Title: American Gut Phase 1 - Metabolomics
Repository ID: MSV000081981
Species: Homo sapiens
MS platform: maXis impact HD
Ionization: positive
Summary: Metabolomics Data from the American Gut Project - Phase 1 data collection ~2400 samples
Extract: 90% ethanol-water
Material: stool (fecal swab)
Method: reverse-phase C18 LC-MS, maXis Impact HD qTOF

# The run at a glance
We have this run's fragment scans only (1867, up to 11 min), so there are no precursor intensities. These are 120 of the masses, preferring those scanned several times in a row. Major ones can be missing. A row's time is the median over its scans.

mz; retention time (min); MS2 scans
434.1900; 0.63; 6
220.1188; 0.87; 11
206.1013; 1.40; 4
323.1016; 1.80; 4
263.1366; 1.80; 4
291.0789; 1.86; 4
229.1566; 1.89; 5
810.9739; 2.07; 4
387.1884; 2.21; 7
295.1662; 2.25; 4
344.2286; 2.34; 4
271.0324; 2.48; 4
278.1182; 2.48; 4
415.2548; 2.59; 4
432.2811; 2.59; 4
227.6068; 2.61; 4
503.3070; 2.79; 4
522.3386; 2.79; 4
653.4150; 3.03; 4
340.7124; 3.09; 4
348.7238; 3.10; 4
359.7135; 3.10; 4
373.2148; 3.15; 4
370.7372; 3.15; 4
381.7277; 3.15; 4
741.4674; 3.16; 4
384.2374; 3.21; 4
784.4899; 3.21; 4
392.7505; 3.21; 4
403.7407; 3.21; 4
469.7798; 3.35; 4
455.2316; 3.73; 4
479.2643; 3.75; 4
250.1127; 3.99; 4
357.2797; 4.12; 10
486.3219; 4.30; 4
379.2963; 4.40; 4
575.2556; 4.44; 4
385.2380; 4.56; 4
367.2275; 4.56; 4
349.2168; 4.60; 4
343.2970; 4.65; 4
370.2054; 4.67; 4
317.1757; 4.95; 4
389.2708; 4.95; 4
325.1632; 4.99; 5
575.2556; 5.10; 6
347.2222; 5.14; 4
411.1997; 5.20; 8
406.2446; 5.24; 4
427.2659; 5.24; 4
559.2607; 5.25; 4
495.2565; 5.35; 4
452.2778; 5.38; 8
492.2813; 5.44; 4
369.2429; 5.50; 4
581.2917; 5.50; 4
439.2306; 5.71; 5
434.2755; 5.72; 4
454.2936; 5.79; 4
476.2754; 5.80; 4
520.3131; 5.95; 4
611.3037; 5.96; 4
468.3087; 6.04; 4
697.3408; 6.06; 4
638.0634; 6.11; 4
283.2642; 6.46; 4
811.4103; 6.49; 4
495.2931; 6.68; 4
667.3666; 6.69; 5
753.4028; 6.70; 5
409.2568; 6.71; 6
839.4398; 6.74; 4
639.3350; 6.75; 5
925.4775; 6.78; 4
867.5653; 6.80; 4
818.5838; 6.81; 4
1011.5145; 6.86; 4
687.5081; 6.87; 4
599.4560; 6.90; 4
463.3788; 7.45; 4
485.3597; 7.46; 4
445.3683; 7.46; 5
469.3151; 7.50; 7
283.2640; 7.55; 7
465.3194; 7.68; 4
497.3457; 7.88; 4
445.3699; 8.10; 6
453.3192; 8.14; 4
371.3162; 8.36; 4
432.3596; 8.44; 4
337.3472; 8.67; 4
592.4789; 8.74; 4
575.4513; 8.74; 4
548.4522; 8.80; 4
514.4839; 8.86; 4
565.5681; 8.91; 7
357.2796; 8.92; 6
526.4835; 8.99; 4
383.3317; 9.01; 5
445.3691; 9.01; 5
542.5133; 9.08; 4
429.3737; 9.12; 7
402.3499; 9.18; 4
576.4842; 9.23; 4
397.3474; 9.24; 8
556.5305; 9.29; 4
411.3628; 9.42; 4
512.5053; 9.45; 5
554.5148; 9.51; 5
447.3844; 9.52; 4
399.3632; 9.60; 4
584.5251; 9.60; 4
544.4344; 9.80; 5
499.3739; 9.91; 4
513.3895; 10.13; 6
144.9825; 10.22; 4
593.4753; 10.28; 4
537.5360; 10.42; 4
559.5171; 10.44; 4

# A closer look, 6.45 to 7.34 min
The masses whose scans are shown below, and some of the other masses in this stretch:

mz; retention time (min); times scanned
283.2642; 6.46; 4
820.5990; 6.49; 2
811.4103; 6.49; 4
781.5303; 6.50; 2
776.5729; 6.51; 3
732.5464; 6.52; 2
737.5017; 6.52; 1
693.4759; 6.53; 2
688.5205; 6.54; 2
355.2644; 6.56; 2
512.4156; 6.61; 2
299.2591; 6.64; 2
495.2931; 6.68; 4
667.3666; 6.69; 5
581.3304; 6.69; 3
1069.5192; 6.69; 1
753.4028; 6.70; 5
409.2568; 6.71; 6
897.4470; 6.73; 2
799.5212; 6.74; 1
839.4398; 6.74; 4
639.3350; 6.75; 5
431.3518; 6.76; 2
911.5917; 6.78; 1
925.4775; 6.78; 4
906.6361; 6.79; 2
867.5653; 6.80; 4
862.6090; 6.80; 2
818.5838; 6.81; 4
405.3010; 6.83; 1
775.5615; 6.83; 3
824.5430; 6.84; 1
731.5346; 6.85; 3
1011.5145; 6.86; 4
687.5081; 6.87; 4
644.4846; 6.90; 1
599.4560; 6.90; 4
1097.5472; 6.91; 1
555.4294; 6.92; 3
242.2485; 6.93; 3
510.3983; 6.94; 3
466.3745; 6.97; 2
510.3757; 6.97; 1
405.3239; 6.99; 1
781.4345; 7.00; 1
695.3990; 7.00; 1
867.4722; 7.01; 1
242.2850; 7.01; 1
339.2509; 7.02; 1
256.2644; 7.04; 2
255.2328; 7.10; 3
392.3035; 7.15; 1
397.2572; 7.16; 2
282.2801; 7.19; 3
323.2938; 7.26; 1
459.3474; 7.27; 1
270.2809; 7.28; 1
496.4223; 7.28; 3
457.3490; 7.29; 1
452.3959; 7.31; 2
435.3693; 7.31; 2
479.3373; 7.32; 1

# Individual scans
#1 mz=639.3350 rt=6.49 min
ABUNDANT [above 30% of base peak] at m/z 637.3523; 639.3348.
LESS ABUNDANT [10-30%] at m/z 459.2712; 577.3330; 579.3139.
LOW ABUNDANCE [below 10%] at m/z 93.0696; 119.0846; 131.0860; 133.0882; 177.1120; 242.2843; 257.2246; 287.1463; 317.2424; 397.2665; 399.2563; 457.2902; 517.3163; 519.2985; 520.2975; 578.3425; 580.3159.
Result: Tentative composition C31H52NaO12+.
Peak assignments:
  93.0696 C7H9+
  119.0846 C9H11+
  131.0860 C10H11+
  177.1120 C8H17O4+
  287.1463 C12H24NaO6+
  399.2563 C18H39O9+
  457.2902 C26H42NaO5+
  459.2712 C25H40NaO6+
  517.3163 C30H45O7+
  520.2975 C27H45NaO8+•
  577.3330 C30H50NaO9+
  579.3139 C29H48NaO10+
  639.3348 C31H52NaO12+ precursor

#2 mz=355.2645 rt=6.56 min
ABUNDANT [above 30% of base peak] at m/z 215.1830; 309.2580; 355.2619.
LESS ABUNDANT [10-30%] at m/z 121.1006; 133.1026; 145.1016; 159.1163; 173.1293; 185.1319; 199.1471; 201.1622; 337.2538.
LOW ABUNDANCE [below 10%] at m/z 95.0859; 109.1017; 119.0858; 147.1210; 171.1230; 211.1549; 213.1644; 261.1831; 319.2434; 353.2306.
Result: Composition C24H35O2+; not identified further. This scan alone may not settle the call.
Peak assignments:
  95.0859 C7H11+
  109.1017 C8H13+
  119.0858 C9H11+
  121.1006 C9H13+
  145.1016 C11H13+
  159.1163 C12H15+
  185.1319 C14H17+
  199.1471 C15H19+
  201.1622 C15H21+
  213.1644 C16H21+
  261.1831 C17H25O2+
  309.2580 C23H33+
  337.2538 C24H33O+
  355.2619 C24H35O2+ precursor

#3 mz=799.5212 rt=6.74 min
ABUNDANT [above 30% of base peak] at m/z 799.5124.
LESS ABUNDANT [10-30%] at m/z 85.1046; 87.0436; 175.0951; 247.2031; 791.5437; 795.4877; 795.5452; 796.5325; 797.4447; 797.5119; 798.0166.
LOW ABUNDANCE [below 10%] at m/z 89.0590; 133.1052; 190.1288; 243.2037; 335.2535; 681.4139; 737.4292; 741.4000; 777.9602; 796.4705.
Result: Low-mass fragments fit 89.0590 C4H9O2+, 87.0436 C4H7O2+. Formula: undetermined. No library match.

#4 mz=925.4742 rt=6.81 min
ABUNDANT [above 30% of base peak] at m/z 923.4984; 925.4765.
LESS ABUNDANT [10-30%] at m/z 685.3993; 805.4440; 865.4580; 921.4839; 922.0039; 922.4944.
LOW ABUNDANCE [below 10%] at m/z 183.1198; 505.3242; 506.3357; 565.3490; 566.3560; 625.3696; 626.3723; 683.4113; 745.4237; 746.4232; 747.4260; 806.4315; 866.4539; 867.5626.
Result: Tentative composition C45H74NaO18+. This scan alone may not settle the call.

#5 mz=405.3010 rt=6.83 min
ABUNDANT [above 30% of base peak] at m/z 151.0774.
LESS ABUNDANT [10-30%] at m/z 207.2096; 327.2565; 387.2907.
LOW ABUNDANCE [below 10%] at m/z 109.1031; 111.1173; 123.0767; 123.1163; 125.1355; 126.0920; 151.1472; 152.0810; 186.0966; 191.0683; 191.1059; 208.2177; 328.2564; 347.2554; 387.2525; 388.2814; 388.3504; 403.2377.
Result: Tentative composition C25H41O4+. Some main peaks are unassigned, so the spectrum may be mixed.

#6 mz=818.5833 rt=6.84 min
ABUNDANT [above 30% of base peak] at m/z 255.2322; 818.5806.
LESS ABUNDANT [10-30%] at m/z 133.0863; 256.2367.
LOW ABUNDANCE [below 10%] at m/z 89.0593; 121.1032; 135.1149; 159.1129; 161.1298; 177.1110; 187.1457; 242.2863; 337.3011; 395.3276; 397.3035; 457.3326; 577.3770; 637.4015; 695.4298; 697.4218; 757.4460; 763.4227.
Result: Tentatively CCCCCCCCCCCCCC(=O)OCCOCCOCCOCCOCCOCCOCCOCCOCCOCCOCCOCCOCCO or a related isomer (C40H80O15, [M+NH4]+).
Peak assignments:
  89.0593 C4H9O2+
  177.1110 C8H17O4+
  255.2322 C16H31O2+
  395.3276 C28H43O+
  818.5806 C40H84NO15+ precursor

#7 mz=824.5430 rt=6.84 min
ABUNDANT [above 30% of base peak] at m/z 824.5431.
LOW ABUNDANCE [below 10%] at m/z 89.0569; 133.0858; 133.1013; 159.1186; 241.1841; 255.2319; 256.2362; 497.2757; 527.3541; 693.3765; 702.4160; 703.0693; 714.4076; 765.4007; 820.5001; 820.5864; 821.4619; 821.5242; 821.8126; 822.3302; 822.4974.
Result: Formula: undetermined. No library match.

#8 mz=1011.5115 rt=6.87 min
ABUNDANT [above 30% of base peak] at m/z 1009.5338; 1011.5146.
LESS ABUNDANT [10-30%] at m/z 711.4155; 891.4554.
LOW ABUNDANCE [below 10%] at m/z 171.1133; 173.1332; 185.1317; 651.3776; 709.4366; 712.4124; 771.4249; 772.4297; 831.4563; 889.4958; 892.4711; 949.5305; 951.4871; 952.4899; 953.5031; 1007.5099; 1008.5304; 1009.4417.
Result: Tentative composition C49H80NaO20+.

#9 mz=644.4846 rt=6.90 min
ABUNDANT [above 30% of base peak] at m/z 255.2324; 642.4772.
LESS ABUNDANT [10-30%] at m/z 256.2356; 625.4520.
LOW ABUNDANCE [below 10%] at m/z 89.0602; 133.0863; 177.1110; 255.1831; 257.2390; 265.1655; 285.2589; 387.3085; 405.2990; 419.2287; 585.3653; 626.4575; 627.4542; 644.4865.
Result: Tentative composition C34H71KNO7+. Another ion of the same compound would help confirm this.
Peak assignments:
  255.2324 C16H31O2+
  644.4865 C34H71KNO7+ precursor

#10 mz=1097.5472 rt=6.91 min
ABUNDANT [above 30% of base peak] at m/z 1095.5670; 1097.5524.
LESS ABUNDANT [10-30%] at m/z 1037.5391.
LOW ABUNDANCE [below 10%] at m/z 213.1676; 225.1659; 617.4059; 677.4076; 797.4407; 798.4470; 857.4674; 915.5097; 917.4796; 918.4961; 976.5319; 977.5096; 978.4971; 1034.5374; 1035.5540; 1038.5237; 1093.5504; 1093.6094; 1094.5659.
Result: Tentative composition C53H86NaO22+. This scan alone may not settle the call.

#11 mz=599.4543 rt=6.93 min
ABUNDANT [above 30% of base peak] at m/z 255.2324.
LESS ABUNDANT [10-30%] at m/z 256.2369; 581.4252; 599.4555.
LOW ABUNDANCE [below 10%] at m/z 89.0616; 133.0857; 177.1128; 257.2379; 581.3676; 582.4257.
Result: Tentative composition C31H65O10+. What was isolated is the M+2 isotope of that ion.

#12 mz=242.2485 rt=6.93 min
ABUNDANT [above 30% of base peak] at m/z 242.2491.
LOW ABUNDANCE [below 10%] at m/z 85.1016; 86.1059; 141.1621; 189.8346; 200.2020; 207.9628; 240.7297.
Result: Tentative composition C15H32NO+.

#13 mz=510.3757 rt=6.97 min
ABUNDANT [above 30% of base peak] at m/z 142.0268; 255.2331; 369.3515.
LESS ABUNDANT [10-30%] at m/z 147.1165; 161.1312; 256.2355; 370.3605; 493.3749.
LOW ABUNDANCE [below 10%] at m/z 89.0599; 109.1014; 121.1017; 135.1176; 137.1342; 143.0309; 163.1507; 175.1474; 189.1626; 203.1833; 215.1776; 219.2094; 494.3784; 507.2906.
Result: Low-mass fragments fit 147.1165 C11H15+, 135.1176 C10H15+. Formula: undetermined. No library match.

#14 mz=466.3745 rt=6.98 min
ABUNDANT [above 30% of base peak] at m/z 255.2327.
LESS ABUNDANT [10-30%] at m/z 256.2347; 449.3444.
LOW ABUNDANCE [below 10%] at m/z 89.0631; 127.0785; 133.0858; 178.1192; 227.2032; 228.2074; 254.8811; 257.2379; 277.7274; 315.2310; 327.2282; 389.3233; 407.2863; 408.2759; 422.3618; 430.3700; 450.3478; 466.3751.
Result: Tentatively CCCCCCCCCCCCCC(=O)OCCOCCOCCOCCOCCO or a related isomer (C24H48O7, [M+NH4]+).
Peak assignments:
  255.2327 C16H31O2+
  449.3444 C24H49O7+
  466.3751 C24H52NO7+ precursor

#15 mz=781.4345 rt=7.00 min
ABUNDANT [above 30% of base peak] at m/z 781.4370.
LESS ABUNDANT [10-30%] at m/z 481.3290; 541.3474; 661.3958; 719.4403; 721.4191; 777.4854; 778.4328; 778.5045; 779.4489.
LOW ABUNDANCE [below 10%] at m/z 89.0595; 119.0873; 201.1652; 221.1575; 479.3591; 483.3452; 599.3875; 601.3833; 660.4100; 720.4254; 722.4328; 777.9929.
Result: Tentative composition C39H66NaO14+.

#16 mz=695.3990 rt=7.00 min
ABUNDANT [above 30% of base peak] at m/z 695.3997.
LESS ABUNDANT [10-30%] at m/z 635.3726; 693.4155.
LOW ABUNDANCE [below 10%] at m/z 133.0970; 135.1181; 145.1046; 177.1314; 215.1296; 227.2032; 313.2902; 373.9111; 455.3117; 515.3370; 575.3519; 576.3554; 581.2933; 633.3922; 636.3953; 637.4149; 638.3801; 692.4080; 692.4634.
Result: Tentative composition C35H60NaO12+. This scan alone may not settle the call.

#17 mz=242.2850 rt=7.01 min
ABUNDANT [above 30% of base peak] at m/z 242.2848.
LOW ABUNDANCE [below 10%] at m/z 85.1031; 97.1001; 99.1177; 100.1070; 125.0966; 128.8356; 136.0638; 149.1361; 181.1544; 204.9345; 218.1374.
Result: Tentative composition C16H36N+.

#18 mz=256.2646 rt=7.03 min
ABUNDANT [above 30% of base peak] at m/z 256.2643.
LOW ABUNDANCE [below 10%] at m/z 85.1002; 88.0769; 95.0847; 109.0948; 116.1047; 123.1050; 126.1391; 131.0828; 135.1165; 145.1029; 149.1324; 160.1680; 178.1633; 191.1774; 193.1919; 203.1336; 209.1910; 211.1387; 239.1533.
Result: Composition C16H34NO+; not identified further. This scan alone may not settle the call.

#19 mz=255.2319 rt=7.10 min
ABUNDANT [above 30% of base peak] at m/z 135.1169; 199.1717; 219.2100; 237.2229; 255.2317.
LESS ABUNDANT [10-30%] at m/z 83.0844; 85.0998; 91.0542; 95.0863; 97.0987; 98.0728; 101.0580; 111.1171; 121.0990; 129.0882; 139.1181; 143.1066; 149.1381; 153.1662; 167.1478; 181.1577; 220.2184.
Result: Composition C16H31O2+; not identified further.

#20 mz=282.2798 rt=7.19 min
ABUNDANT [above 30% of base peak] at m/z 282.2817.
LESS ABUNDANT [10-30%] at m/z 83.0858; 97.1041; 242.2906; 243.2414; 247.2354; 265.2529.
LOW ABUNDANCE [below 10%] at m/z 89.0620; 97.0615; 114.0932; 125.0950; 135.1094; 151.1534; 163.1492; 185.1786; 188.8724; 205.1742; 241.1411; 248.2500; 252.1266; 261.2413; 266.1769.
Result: Mass differences fit NH3 to 265.2529. Low-mass fragments fit 83.0858 C6H11+. Formula: undetermined. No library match.

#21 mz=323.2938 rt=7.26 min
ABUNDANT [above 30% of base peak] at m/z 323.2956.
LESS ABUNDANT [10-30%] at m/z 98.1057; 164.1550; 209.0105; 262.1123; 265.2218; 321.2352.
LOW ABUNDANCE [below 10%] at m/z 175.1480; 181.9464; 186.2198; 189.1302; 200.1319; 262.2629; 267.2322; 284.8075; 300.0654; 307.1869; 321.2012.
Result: Composition C21H39O2+; not identified further. This scan alone may not settle the call.

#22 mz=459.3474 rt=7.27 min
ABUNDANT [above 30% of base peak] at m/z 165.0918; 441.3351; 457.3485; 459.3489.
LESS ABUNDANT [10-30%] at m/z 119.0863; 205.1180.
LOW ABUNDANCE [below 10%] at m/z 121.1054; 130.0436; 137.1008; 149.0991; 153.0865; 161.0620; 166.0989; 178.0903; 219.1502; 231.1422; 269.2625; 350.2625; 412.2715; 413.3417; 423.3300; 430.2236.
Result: Composition C29H47O4+; not identified further.

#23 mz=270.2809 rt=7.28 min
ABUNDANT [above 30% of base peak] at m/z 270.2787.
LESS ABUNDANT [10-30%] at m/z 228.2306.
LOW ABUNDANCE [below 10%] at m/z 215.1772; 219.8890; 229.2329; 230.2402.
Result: Tentative composition C17H36NO+. This scan alone may not settle the call.

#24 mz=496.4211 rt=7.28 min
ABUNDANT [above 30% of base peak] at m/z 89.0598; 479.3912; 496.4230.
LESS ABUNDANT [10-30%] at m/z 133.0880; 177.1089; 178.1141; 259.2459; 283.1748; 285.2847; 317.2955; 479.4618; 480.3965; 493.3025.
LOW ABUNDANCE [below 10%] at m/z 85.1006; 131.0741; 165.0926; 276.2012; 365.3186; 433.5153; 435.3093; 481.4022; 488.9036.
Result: Tentative composition C26H58NO7+.
Structure candidates for C26H54O7 [M+NH4]+, most likely first:
  20% 3,6,9,12,15,18-Hexaoxadotriacontan-1-ol, CCCCCCCCCCCCCCOCCOCCOCCOCCOCCOCCO
  80% other
Peak assignments:
  85.1006 C6H13+
  283.1748 C12H27O7+
  479.3912 C26H55O7+
  496.4230 C26H58NO7+ precursor

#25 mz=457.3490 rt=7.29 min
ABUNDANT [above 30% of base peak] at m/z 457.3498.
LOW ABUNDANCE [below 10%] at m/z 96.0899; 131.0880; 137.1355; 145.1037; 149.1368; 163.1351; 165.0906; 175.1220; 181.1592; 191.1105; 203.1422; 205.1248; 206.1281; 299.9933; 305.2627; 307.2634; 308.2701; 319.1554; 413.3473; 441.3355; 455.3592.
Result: Tentative composition C26H49O6+. This scan alone may not settle the call.

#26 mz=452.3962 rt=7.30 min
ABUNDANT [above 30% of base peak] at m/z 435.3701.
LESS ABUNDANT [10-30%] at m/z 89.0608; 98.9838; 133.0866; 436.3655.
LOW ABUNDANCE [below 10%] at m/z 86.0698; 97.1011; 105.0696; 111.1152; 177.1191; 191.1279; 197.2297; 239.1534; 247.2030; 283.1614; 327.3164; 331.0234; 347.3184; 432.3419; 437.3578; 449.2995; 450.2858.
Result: Mass differences fit NH3 to 435.3701. Low-mass fragments fit 97.1011 C7H13+. Formula: undetermined. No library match.

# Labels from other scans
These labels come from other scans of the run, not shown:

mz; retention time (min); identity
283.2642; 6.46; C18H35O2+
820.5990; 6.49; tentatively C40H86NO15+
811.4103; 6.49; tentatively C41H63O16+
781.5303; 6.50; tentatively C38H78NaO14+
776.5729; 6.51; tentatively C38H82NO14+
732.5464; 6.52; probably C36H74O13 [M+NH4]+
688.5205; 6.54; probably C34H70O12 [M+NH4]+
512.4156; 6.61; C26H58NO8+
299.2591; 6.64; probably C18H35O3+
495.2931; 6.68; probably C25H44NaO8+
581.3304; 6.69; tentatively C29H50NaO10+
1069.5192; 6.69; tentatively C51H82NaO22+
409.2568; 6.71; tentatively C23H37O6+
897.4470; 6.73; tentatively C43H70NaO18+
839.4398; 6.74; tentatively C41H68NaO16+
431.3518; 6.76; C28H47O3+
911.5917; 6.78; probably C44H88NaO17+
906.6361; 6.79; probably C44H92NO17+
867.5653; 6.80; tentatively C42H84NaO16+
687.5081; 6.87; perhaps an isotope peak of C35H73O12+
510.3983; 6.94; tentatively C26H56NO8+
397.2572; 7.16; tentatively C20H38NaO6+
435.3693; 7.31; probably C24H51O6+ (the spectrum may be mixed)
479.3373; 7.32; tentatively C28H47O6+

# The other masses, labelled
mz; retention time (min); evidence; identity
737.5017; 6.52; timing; probably [M+Na]+ of the molecule that gives 732.5464 (C36H74O13)
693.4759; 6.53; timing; probably [M+Na]+ of the molecule that gives 688.5205 (C34H70O12)
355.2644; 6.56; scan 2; probably C24H35O2+
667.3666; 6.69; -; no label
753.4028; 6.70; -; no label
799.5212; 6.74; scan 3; no label
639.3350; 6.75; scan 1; tentatively C31H52NaO12+
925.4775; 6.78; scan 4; tentatively C45H74NaO18+
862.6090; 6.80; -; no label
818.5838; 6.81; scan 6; tentatively CCCCCCCCCCCCCC(=O)OCCOCCOCCOCCOCCOCCOCCOCCOCCOCCOCCOCCOCCO or an isomer, C40H80O15 [M+NH4]+, usually a lab contaminant
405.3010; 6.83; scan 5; tentatively C25H41O4+ (the spectrum may be mixed)
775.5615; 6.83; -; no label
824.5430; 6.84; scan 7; no label
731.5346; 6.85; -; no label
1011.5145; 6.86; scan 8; tentatively C49H80NaO20+
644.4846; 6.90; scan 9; tentatively C34H71KNO7+
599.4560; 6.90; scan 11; perhaps an isotope peak of C31H65O10+
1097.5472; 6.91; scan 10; tentatively C53H86NaO22+
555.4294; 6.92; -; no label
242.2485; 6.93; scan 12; tentatively C15H32NO+
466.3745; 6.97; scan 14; tentatively CCCCCCCCCCCCCC(=O)OCCOCCOCCOCCOCCO or an isomer, C24H48O7 [M+NH4]+, usually a lab contaminant
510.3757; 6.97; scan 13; no label
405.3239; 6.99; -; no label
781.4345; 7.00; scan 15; tentatively C39H66NaO14+
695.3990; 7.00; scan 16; tentatively C35H60NaO12+
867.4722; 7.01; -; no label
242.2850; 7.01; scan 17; tentatively C16H36N+
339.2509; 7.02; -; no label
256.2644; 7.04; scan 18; probably C16H34NO+
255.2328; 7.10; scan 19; probably C16H31O2+
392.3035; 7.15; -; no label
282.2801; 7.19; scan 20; no label
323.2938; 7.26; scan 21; probably C21H39O2+
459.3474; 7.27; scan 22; probably C29H47O4+
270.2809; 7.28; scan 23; tentatively C17H36NO+
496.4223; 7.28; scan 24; tentatively C26H58NO7+
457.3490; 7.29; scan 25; tentatively C26H49O6+
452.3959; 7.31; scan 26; no label

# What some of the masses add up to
- At 6.52 min, 2 masses probably come from one molecule, C36H74O13: 732.5464 [M+NH4]+ and 737.5017 [M+Na]+.
- At 6.54 min, 2 masses probably come from one molecule, C34H70O12: 688.5205 [M+NH4]+ and 693.4759 [M+Na]+.